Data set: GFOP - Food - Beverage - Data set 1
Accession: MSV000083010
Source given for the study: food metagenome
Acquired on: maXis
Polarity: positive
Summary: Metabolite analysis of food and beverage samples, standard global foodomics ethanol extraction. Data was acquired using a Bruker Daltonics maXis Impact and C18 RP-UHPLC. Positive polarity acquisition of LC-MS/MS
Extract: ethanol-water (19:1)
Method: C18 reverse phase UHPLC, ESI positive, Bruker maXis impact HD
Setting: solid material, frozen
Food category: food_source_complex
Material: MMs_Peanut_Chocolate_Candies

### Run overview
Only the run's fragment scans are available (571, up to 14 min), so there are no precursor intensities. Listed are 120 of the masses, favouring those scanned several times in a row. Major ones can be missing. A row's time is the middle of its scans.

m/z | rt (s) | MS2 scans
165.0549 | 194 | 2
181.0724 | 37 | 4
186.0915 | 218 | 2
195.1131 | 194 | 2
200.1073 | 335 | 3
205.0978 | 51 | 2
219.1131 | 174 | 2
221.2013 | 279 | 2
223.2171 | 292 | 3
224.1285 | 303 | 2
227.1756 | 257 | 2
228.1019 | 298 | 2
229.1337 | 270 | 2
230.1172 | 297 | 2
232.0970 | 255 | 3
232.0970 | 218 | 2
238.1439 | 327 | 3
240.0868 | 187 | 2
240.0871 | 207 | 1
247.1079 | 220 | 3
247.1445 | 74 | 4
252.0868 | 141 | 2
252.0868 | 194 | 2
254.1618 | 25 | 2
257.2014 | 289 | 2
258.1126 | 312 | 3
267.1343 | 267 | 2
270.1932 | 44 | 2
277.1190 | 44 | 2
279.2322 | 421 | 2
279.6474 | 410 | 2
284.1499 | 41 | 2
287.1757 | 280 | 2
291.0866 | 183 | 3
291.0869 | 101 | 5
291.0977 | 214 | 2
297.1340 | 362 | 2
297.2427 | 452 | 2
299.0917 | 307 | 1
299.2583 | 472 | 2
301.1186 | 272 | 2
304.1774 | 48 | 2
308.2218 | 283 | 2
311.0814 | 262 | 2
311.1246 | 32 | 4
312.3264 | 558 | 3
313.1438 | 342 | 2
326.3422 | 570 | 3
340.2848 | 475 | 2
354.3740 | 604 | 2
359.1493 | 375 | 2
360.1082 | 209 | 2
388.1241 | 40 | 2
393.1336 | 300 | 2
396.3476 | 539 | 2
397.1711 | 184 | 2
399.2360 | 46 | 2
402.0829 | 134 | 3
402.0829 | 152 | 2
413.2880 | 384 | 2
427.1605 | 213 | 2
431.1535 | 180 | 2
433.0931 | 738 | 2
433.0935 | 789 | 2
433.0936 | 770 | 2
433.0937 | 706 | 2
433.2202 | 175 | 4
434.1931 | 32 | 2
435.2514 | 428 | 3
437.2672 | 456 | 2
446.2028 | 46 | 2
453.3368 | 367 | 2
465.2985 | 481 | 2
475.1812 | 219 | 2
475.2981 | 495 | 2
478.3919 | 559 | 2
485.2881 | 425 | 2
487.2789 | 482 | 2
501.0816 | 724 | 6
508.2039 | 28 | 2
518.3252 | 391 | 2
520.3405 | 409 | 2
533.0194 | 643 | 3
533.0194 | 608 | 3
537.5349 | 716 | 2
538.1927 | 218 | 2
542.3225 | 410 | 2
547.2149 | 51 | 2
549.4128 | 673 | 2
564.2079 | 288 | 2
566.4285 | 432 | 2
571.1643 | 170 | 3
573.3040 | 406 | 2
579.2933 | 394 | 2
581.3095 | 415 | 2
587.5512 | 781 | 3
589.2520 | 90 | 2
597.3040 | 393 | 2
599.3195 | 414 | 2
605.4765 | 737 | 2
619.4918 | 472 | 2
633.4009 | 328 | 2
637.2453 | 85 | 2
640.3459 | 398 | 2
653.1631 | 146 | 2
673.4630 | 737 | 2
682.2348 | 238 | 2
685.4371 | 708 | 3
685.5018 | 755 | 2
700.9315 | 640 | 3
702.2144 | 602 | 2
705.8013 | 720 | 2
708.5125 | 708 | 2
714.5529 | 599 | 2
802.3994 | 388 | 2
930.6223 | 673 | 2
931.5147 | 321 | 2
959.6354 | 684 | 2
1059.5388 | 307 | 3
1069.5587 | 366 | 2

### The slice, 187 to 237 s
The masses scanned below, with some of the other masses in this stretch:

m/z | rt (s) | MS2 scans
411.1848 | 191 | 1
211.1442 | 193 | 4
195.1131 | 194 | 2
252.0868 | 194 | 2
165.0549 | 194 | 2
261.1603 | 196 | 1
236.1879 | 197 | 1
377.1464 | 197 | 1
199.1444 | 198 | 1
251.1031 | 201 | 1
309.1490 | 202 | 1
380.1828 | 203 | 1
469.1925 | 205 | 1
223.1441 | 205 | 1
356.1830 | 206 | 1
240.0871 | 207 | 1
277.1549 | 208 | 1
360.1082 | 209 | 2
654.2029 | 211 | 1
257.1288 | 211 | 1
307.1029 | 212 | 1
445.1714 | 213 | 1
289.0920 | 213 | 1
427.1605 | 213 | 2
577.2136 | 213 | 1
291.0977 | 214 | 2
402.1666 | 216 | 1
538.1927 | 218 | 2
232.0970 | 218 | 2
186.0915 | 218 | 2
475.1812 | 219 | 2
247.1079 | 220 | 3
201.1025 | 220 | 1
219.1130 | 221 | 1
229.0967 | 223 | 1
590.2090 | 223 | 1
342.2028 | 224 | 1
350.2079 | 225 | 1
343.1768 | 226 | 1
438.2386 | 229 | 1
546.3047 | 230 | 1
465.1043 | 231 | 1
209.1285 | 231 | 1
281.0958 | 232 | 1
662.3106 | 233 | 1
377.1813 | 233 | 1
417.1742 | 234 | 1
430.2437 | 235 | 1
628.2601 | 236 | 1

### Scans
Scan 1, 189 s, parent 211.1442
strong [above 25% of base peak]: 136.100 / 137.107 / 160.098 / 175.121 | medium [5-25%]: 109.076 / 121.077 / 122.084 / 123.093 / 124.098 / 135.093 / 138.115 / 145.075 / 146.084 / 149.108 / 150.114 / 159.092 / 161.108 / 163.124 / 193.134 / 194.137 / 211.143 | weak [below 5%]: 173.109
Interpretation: C11H19N2O2+; most likely C11H18N2O2 as [M+H]+. No structure assigned. Confidence 0.99.
Peaks:
- 211.143: C11H19N2O2+ (precursor)
- 193.134: C11H17N2O+ loss of H2O
- 163.124: C10H15N2+ loss of CH4O2
- 161.108: C10H13N2+
- 159.092: C10H11N2+
- 149.108: C9H13N2+ loss of C2H6O2
- 137.107: C8H13N2+ loss of C3H6O2
- 136.100: C8H12N2+•
- 123.093: C7H11N2+ loss of C4H8O2
- 122.084: C7H10N2+•
- 121.077: C7H9N2+ loss of C4H10O2
- 109.076: C6H9N2+

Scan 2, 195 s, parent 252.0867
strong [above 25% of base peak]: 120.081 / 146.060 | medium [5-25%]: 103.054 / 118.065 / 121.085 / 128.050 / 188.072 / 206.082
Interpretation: Tentatively n-carboxyacetyl-d-phenylalanine, O=C(O)CC(=O)NC(Cc1ccccc1)C(=O)O (C12H13NO5, [M+H]+). Confidence 0.52.
Ranked candidates for C12H13NO5 [M+H]+:
- n-carboxyacetyl-d-phenylalanine, O=C(O)CC(=O)NC(Cc1ccccc1)C(=O)O, p=0.52
- other, p=0.48
Peaks:
- 206.082: C11H12NO3+ loss of CH2O2
- 188.072: C11H10NO2+ loss of CH2O2 + H2O
- 146.060: C9H8NO+
- 128.050: C9H6N+
- 120.081: C8H10N+
- 118.065: C8H8N+
- 103.054: C8H7+

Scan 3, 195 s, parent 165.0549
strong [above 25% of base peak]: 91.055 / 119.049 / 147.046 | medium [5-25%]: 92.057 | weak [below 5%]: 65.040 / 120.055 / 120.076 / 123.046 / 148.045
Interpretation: Composition C9H9O3+; not identified further. Confidence 1.00.
Peaks:
- 119.049: C8H7O+ loss of CH2O2
- 91.055: C7H7+ loss of C2H2O3

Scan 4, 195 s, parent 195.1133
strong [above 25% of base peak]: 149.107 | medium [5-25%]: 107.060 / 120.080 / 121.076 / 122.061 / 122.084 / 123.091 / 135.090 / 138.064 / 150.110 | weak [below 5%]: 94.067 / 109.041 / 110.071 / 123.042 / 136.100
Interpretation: C10H15N2O2+; most likely C10H14N2O2 as [M+H]+. No structure assigned. Confidence 0.93.
Ranked candidates for C10H14N2O2 [M+H]+:
- 4-(5,6-dimethylpyrazin-2-yl)butanoic acid, Cc1ncc(CCCC(=O)O)nc1C, p=0.10
- Cc1cnc(C)c(CCCC(=O)O)n1 (in silico), p=0.07
- Cc1cnc(CCCC(=O)O)c(C)n1 (in silico), p=0.04
- other, p=0.79
Peaks:
- 149.107: C9H13N2+ loss of CH2O2
- 122.084: C7H10N2+•
- 122.061: C7H8NO+ loss of C3H7NO
- 121.076: C7H9N2+ loss of C3H6O2
- 120.080: C8H10N+ loss of C2H5NO2
- 107.060: C6H7N2+ loss of C4H8O2

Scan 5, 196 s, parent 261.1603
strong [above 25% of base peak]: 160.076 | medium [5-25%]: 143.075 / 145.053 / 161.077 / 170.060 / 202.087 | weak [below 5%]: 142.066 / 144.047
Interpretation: Ion formula probably C15H21N2O2+. This ion alone may not settle the call. Confidence 0.55.
Peaks:
- 202.087: C12H12NO2+ loss of C3H9N
- 160.076: C10H10NO+
- 142.066: C10H8N+

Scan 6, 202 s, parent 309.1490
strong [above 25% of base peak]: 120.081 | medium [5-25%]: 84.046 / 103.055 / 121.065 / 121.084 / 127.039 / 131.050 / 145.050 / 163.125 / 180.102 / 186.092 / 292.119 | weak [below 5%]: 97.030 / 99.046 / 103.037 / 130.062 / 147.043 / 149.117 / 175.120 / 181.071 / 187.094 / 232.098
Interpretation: Low-mass fragments fit 145.050 C6H9O4+, 127.039 C6H7O3+, 121.065 C8H9O+, 120.081 C8H10N+. Often a marker: 120.081 (phenylalanine immonium); isomers are possible. No confident formula. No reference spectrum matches.

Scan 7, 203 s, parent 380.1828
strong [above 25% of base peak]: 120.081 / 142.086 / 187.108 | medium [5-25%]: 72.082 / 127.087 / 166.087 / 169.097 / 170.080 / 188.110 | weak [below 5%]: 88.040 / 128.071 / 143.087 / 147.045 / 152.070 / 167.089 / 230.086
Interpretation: Tentatively Asp-Val-Phe, CC(C)C(NC(=O)C(N)CC(=O)O)C(=O)NC(Cc1ccccc1)C(=O)O or a related isomer (C18H25N3O6, [M+H]+). Confidence 0.68. Likely class: Polypeptides.
Peaks:
- 187.108: C8H15N2O3+
- 169.097: C8H13N2O2+
- 166.087: C9H12NO2+
- 152.070: C8H10NO2+
- 142.086: C7H12NO2+
- 128.071: C6H10NO2+
- 127.087: C6H11N2O+
- 120.081: C8H10N+
- 88.040: C3H6NO2+

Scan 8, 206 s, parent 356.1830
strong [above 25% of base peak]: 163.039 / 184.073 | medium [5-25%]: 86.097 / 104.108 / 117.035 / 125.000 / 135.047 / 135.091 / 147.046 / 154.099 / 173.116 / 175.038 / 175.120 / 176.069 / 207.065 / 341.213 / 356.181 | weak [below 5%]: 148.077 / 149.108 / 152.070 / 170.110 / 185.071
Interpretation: A weak lead: LPC 6:0, C14H30NO7P, [M+H]+. Confidence 0.54.
Peaks:
- 356.181: C14H31NO7P+ (precursor)
- 184.073: C5H15NO4P+
- 163.039: C9H7O3+
- 152.070: C8H10NO2+
- 148.077: C9H10NO+
- 125.000: C2H6O4P+
- 104.108: C5H14NO+
- 86.097: C5H12N+

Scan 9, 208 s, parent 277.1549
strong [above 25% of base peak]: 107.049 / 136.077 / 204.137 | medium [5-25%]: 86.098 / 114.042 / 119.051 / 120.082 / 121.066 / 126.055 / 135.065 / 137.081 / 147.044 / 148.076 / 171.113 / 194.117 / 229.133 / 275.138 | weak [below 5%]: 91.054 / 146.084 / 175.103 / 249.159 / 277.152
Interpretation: Tentatively Cyclo(Tyr-Leu), CC(C)CC1NC(=O)C(Cc2ccc(O)cc2)NC1=O or a related isomer (C15H20N2O3, [M+H]+). Confidence 0.58.
Peaks:
- 277.152: C15H21N2O3+ (precursor)
- 249.159: C14H21N2O2+ loss of CO
- 229.133: C14H17N2O+ loss of CH4O2
- 194.117: C11H16NO2+ loss of C4H5NO
- 171.113: C8H15N2O2+
- 148.076: C9H10NO+
- 147.044: C9H7O2+
- 136.077: C8H10NO+
- 126.055: C6H8NO2+
- 121.066: C8H9O+
- 120.082: C8H10N+
- 107.049: C7H7O+
- 91.054: C7H7+
- 86.098: C5H12N+

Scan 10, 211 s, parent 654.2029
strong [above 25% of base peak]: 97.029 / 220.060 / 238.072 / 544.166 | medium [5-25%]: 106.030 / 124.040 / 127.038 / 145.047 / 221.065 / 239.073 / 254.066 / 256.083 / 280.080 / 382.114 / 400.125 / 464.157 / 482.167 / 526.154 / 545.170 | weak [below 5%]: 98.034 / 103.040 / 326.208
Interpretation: Ion formula probably C29H36NO16+. Confidence 0.59.
Peaks:
- 544.166: C23H30NO14+
- 482.167: C22H28NO11+
- 464.157: C22H26NO10+
- 400.125: C17H22NO10+
- 382.114: C17H20NO9+
- 256.083: C11H14NO6+
- 254.066: C11H12NO6+
- 238.072: C11H12NO5+
- 220.060: C11H10NO4+
- 127.038: C6H7O3+
- 124.040: C6H6NO2+
- 106.030: C6H4NO+
- 97.029: C5H5O2+

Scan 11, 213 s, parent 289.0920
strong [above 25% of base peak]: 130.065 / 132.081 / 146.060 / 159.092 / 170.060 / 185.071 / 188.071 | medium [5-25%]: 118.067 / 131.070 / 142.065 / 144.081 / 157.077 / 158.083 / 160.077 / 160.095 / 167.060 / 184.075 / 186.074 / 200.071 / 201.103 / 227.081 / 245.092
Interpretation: Probably not a sample metabolite as such: calcium adduct ion, CaC7H20N3O5Na+. Confidence 0.50.

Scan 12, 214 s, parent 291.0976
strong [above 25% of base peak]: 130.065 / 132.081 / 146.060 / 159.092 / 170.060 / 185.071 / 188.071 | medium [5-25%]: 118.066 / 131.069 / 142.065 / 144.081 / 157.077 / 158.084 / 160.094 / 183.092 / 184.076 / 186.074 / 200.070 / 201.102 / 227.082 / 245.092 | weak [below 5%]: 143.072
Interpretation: Tentatively Malonyltryptophan, O=C(O)CC(=O)NC(Cc1c[nH]c2ccccc12)C(=O)O (C14H14N2O5, [M+H]+). Confidence 0.66.
Ranked candidates for C14H14N2O5 [M+H]+:
- Malonyltryptophan, O=C(O)CC(=O)NC(Cc1c[nH]c2ccccc12)C(=O)O, p=0.66
- other, p=0.34
Peaks:
- 245.092: C13H13N2O3+ loss of CH2O2
- 227.082: C13H11N2O2+ loss of CH2O2 + H2O
- 201.102: C12H13N2O+ loss of C2H2O4
- 200.070: C12H10NO2+ loss of C2H5NO3
- 188.071: C11H10NO2+
- 185.071: C11H9N2O+
- 184.076: C12H10NO+
- 183.092: C12H11N2+
- 170.060: C11H8NO+
- 159.092: C10H11N2+
- 157.077: C10H9N2+
- 146.060: C9H8NO+
- 144.081: C10H10N+
- 142.065: C10H8N+
- 132.081: C9H10N+
- 130.065: C9H8N+
- 118.066: C8H8N+

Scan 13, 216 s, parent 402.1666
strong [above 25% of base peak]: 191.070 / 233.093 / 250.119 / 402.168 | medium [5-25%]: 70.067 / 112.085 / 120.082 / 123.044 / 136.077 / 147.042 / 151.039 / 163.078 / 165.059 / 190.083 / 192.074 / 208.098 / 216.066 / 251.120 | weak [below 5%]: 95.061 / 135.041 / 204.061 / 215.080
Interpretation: C20H24N3O6+; most likely C20H23N3O6 as [M+H]+. No structure assigned. Confidence 0.78.
Peaks:
- 402.168: C20H24N3O6+ (precursor)
- 250.119: C12H16N3O3+
- 233.093: C12H13N2O3+
- 216.066: C12H10NO3+
- 208.098: C11H14NO3+
- 191.070: C11H11O3+
- 190.083: C6H12N3O4+
- 151.039: C8H7O3+
- 147.042: C7H5N3O+•
- 136.077: C8H10NO+
- 135.041: C3H7N2O4+
- 123.044: C7H7O2+
- 120.082: C8H10N+
- 95.061: C5H7N2+

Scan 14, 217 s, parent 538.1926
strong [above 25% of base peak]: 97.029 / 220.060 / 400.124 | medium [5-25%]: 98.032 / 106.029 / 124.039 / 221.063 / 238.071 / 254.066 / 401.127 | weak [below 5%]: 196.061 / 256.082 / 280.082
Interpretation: Tentatively O=C(OCC1(O)COC(OC2C(Oc3ccc(CCO)cc3)OC(CO)C(O)C2O)C1O)c1cccnc1 or a related isomer (C25H31NO12, [M+H]+). Confidence 0.56.
Peaks:
- 400.124: C17H22NO10+
- 254.066: C11H12NO6+
- 238.071: C11H12NO5+
- 220.060: C11H10NO4+
- 196.061: C9H10NO4+
- 124.039: C6H6NO2+
- 106.029: C6H4NO+
- 97.029: C5H5O2+

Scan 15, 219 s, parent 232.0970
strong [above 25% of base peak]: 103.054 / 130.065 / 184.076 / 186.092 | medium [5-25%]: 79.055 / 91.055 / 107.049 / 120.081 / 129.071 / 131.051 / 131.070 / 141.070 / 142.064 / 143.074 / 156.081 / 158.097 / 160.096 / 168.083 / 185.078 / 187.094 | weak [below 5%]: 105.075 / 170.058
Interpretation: C13H14NO3+ fits the precursor's mass; [M+H]+ of C13H13NO3. Structure not assigned.
Peaks:
- 186.092: C12H12NO+ loss of CH2O2
- 184.076: C12H10NO+ loss of CH4O2
- 158.097: C11H12N+ loss of C2H2O3
- 156.081: C11H10N+ loss of C2H4O3
- 143.074: C10H9N+•
- 141.070: C11H9+ loss of C2H5NO3
- 130.065: C9H8N+
- 129.071: C10H9+
- 120.081: C8H10N+
- 107.049: C7H7O+
- 103.054: C8H7+
- 91.055: C7H7+
- 79.055: C6H7+

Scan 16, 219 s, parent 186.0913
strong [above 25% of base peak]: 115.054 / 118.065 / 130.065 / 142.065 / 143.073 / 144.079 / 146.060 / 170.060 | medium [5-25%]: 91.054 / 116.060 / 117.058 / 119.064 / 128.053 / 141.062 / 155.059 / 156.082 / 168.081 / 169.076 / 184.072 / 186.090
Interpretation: Ion formula probably C12H12NO+. Confidence 0.84.
Peaks:
- 186.090: C12H12NO+ (precursor)
- 170.060: C11H8NO+ loss of CH4
- 168.081: C12H10N+ loss of H2O
- 156.082: C11H10N+ loss of CH2O
- 146.060: C9H8NO+ loss of C3H4
- 143.073: C10H9N+•
- 142.065: C10H8N+ loss of C2H4O
- 130.065: C9H8N+ loss of C3H4O
- 118.065: C8H8N+ loss of C4H4O
- 115.054: C9H7+ loss of C3H5NO
- 91.054: C7H7+ loss of C5H5NO

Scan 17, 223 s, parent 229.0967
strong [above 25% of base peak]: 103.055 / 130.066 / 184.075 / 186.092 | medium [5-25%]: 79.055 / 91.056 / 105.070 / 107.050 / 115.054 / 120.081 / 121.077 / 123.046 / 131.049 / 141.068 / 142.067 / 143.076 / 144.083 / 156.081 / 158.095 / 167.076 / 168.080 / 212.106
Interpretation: Mass differences fit HNCO to 186.092, CH3NO to 184.075. Low-mass fragments fit 156.081 C11H10N+, 130.066 C9H8N+, 120.081 C8H10N+, 115.054 C9H7+, 107.050 C7H7O+, 105.070 C8H9+, 103.055 C8H7+. Often a marker: 130.066 (indole methylene); isomers are possible. Ranked ion formulas (unconfirmed): C13H13N2O2+ 0.26. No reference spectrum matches.

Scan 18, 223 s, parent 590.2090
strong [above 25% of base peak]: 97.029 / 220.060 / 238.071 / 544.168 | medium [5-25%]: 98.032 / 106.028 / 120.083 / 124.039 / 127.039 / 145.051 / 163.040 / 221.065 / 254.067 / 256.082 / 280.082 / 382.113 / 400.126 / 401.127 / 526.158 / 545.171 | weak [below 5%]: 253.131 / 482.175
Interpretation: Mass differences fit C2H6O to 544.168. Low-mass fragments fit 127.039 C6H7O3+, 124.039 C6H6NO2+, 97.029 C5H5O2+. No confident formula. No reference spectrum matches.

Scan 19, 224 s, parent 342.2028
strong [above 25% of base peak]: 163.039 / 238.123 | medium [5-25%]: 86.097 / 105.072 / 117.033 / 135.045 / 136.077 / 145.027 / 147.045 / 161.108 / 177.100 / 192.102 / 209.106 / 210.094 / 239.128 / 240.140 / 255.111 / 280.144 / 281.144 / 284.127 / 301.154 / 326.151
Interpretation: Ion formula probably C16H28N3O5+. This ion alone may not settle the call. Confidence 0.66.
Peaks:
- 192.102: C11H14NO2+
- 163.039: C9H7O3+
- 161.108: C10H13N2+
- 147.045: C9H7O2+
- 135.045: C8H7O2+
- 117.033: C8H5O+
- 86.097: C5H12N+

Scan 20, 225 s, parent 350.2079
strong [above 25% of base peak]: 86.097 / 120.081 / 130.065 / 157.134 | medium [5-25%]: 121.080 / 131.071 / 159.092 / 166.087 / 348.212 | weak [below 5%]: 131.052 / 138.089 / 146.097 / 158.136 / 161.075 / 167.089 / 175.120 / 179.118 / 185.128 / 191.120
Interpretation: Tentatively Ile-Ala-Phe, CCC(C)C(N)C(=O)NC(C)C(=O)NC(Cc1ccccc1)C(=O)O or a related isomer (C18H27N3O4, [M+H]+). Confidence 0.69. Likely class: Polypeptides.
Peaks:
- 179.118: C10H15N2O+
- 166.087: C9H12NO2+
- 159.092: C10H11N2+
- 157.134: C8H17N2O+
- 130.065: C9H8N+
- 120.081: C8H10N+
- 86.097: C5H12N+

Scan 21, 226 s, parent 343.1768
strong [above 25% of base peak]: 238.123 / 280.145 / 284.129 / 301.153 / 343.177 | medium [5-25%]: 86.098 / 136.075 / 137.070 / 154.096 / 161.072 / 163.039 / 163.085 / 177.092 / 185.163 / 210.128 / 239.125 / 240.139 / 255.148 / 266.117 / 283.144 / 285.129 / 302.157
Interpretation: Ion formula probably C18H23N4O3+. Confidence 0.53.
Peaks:
- 343.177: C18H23N4O3+ (precursor)
- 284.129: C17H18NO3+ loss of CH5N3
- 280.145: C17H18N3O+ loss of CH5NO2
- 266.117: C17H16NO2+ loss of CH7N3O
- 240.139: C16H18NO+
- 238.123: C16H16NO+
- 210.128: C15H16N+
- 177.092: C11H13O2+
- 163.039: C9H7O3+
- 161.072: C9H9N2O+
- 136.075: C6H8N4+•

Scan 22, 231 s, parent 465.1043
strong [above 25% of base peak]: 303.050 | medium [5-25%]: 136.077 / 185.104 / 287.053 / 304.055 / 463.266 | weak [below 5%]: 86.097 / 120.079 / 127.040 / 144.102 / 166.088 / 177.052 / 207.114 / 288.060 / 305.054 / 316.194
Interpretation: Composition C21H21O12+; not identified further. This scan alone may not settle the call. Confidence 0.95.
Peaks:
- 303.050: C15H11O7+

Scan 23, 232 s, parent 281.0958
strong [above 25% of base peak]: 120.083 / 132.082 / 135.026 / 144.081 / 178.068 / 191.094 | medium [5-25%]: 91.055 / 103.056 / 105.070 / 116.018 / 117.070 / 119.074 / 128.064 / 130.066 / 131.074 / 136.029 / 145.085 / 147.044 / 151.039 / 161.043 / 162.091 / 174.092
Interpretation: C13H17N2O3S+; most likely C13H16N2O3S as [M+H]+. No structure assigned. Confidence 0.84.
Ranked candidates for C13H16N2O3S [M+H]+:
- O=C(O)CNC(=O)C1CSC(Cc2ccccc2)N1 (in silico), p=0.20
- other, p=0.80
Peaks:
- 191.094: C11H13NO2+•
- 178.068: C10H12NS+
- 174.092: C11H12NO+
- 161.043: C10H9S+
- 151.039: C8H7O3+
- 147.044: C9H7O2+
- 144.081: C10H10N+
- 135.026: C8H7S+
- 132.082: C9H10N+
- 130.066: C9H8N+
- 119.074: C8H9N+•
- 117.070: C9H9+
- 105.070: C8H9+
- 91.055: C7H7+

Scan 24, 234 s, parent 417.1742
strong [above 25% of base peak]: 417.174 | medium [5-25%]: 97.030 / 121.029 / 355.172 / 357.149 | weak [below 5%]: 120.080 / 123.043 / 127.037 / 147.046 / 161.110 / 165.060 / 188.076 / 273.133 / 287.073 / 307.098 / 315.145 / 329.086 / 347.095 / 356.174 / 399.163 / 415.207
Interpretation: Mass differences fit H2O to 399.163. Ranked ion formulas (unconfirmed): C21H23F2N4O3+ 0.86. The first would be C21H22F2N4O3 as [M+H]+. Assuming C21H23F2N4O3+: peaks explained: 399.163 C21H21F2N4O2+, 347.095 C16H13F2N4O3+, 329.086 C16H11F2N4O2+, 165.060 C4H7F2N4O+, 161.110 C7H14FN2O+, 147.046 C6H8FO3+, 120.080 C8H10N+. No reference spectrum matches.

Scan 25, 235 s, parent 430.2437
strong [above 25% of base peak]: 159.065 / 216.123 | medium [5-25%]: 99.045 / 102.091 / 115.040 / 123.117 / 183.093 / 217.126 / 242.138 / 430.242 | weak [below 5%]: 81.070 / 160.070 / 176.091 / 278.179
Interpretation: [M+H]+ of C21H35NO8, probably COC(=O)CCC(=O)OCCN1C(C)(C)CC(OC(=O)CCC(=O)OC)CC1(C)C. Confidence 0.78. Likely class: Carboxylic acids and derivatives.
Ranked candidates for C21H35NO8 [M+H]+:
- COC(=O)CCC(=O)OCCN1C(C)(C)CC(OC(=O)CCC(=O)OC)CC1(C)C, p=0.78
- other, p=0.22
Peaks:
- 430.242: C21H36NO8+ (precursor)
- 216.123: C10H18NO4+
- 159.065: C7H11O4+ from *CCOC(=O)CCC(=O)OC
- 123.117: C9H15+
- 115.040: C5H7O3+ from *C(=O)CCC(=O)OC
- 102.091: C5H12NO+
- 99.045: C5H7O2+
- 81.070: C6H9+

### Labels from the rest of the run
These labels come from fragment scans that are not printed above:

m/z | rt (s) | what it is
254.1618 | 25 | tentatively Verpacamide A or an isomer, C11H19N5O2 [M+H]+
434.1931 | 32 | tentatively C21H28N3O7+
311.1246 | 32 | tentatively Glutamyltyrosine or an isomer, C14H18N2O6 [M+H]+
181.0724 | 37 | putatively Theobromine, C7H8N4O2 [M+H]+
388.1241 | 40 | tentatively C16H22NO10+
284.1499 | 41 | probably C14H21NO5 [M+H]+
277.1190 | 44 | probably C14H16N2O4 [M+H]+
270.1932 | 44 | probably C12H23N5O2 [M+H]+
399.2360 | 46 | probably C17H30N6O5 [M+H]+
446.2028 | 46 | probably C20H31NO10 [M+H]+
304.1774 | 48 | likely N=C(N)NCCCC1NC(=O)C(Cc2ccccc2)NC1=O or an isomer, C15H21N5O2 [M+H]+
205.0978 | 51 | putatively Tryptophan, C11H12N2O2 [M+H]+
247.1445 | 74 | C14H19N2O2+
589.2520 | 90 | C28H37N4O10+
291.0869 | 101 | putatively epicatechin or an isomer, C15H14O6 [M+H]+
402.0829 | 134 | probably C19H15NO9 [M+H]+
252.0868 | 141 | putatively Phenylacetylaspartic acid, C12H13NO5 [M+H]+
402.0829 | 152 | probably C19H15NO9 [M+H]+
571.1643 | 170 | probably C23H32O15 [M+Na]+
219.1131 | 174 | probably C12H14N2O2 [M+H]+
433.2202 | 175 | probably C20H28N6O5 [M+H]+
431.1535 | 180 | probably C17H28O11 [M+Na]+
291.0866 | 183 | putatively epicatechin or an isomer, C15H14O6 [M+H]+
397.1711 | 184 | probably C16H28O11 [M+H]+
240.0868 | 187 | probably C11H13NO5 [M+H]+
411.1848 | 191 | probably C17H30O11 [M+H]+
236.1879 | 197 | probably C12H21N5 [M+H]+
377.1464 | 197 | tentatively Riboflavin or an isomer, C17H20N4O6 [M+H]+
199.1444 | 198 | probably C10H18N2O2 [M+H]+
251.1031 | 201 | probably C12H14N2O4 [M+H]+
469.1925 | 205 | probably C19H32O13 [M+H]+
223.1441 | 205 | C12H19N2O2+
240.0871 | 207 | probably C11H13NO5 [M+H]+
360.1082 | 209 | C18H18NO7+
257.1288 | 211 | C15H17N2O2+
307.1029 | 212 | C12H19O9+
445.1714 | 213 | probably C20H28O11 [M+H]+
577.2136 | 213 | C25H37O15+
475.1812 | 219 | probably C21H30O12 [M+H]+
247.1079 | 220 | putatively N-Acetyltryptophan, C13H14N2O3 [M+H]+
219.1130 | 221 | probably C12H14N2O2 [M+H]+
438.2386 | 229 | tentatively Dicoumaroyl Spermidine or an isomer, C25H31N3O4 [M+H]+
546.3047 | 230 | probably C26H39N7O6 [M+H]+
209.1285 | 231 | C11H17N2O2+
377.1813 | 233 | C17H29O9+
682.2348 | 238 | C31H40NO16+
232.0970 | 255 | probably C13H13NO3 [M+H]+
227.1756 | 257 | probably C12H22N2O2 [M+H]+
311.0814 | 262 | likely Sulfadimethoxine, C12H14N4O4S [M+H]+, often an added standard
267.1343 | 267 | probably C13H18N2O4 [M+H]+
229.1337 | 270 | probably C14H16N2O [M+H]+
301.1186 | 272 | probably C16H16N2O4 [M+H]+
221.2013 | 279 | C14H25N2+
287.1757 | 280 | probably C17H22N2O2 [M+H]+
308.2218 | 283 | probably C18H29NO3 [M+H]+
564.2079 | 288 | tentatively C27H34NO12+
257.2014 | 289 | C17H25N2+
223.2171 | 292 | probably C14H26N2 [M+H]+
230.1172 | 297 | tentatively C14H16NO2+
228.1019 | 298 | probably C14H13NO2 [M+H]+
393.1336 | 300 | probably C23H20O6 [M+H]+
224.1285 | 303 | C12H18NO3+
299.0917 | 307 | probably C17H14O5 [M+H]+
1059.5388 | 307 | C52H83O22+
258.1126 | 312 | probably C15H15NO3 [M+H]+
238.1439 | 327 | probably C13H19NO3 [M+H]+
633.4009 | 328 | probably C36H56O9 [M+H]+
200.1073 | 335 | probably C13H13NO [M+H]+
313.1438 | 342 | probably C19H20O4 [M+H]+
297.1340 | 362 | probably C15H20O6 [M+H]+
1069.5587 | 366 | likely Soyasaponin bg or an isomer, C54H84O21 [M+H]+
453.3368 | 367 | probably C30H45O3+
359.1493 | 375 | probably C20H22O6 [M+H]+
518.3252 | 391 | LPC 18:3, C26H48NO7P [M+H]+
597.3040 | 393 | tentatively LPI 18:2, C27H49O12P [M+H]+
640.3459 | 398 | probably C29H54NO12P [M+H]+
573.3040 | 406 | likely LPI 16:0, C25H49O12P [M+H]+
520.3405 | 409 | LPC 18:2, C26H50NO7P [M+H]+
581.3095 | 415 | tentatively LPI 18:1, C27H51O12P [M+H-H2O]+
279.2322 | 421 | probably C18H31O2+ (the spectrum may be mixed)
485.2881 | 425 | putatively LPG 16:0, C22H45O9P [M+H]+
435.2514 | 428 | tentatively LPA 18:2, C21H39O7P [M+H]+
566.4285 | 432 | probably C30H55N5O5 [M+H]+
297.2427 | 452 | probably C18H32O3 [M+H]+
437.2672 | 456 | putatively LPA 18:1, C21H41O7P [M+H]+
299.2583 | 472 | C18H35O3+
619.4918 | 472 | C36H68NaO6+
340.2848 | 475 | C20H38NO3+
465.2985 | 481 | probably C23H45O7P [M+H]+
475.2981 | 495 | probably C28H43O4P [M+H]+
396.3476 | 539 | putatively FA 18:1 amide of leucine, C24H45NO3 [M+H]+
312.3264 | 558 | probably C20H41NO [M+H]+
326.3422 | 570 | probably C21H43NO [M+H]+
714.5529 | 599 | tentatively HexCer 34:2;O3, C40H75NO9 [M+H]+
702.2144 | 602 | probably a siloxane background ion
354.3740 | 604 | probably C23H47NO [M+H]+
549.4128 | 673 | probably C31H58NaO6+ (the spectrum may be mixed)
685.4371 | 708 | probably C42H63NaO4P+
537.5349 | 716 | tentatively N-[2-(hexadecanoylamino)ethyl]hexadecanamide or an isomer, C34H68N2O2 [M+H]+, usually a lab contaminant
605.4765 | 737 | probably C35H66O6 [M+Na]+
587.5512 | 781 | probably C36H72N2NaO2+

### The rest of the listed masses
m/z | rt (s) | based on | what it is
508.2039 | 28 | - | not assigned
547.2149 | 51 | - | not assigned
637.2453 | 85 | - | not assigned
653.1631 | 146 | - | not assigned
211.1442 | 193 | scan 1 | probably C11H18N2O2 [M+H]+
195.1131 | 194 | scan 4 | probably C10H14N2O2 [M+H]+
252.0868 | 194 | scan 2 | tentatively n-carboxyacetyl-d-phenylalanine, C12H13NO5 [M+H]+
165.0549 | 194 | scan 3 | C9H9O3+
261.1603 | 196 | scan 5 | tentatively C15H21N2O2+
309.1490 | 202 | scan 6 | not assigned
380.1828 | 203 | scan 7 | tentatively Asp-Val-Phe or an isomer, C18H25N3O6 [M+H]+
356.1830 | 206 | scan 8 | tentatively LPC 6:0, C14H30NO7P [M+H]+
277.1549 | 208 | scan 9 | tentatively Cyclo(Tyr-Leu) or an isomer, C15H20N2O3 [M+H]+
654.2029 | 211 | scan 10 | tentatively C29H36NO16+
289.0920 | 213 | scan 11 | probably a calcium adduct ion
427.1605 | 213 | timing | probably [M+H-H2O]+ of the molecule that gives 445.1714 (C20H28O11)
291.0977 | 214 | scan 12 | tentatively Malonyltryptophan, C14H14N2O5 [M+H]+
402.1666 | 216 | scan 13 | probably C20H23N3O6 [M+H]+
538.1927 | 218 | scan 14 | tentatively O=C(OCC1(O)COC(OC2C(Oc3ccc(CCO)cc3)OC(CO)C(O)C2O)C1O)c1cccnc1 or an isomer, C25H31NO12 [M+H]+
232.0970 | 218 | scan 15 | probably C13H13NO3 [M+H]+
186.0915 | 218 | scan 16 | tentatively C12H12NO+
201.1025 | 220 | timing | probably [M+H-H2O]+ of the molecule that gives 219.1130 (C12H14N2O2)
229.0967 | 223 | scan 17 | not assigned
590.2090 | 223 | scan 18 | not assigned
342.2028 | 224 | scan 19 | tentatively C16H28N3O5+
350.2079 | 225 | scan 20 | tentatively Ile-Ala-Phe or an isomer, C18H27N3O4 [M+H]+
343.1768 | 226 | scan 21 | tentatively C18H23N4O3+
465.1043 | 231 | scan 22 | probably C21H21O12+
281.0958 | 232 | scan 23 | probably C13H16N2O3S [M+H]+
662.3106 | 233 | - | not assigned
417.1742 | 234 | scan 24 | not assigned
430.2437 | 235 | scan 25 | likely COC(=O)CCC(=O)OCCN1C(C)(C)CC(OC(=O)CCC(=O)OC)CC1(C)C, C21H35NO8 [M+H]+, usually a lab contaminant
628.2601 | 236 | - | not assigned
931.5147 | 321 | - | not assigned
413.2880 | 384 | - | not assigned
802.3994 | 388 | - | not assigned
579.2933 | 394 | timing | probably [M+H-H2O]+ of the molecule that gives 597.3040 (tentatively LPI 18:2)
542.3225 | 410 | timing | probably [M+Na]+ of the molecule that gives 520.3405 (LPC 18:2)
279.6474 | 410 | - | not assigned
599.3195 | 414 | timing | probably [M+H]+ of the molecule that gives 581.3095 (tentatively LPI 18:1)
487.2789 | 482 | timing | probably [M+Na]+ of the molecule that gives 465.2985 (C23H45O7P)
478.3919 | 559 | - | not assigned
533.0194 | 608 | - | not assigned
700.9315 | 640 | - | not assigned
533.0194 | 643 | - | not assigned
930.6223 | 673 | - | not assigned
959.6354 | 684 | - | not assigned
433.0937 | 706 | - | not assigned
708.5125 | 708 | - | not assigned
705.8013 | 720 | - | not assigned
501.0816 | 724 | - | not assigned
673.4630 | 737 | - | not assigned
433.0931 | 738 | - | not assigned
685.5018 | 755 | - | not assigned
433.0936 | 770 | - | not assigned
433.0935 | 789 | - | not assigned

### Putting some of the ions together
- At 213 s, 2 masses probably come from one molecule, C20H28O11: 445.1714 [M+H]+ and 427.1605 [M+H-H2O]+.
- At 221 s, 2 masses probably come from one molecule, C12H14N2O2: 219.1130 [M+H]+ and 201.1025 [M+H-H2O]+.
- At 393 s, 2 masses probably come from one molecule, tentatively LPI 18:2 (C27H49O12P): 597.3040 [M+H]+ and 579.2933 [M+H-H2O]+.
- At 409 s, 2 masses probably come from one molecule, LPC 18:2 (C26H50NO7P): 520.3405 [M+H]+ and 542.3225 [M+Na]+.
- At 415 s, 2 masses probably come from one molecule, tentatively LPI 18:1 (C27H51O12P): 581.3095 [M+H-H2O]+ and 599.3195 [M+H]+.
- At 481 s, 2 masses probably come from one molecule, C23H45O7P: 465.2985 [M+H]+ and 487.2789 [M+Na]+.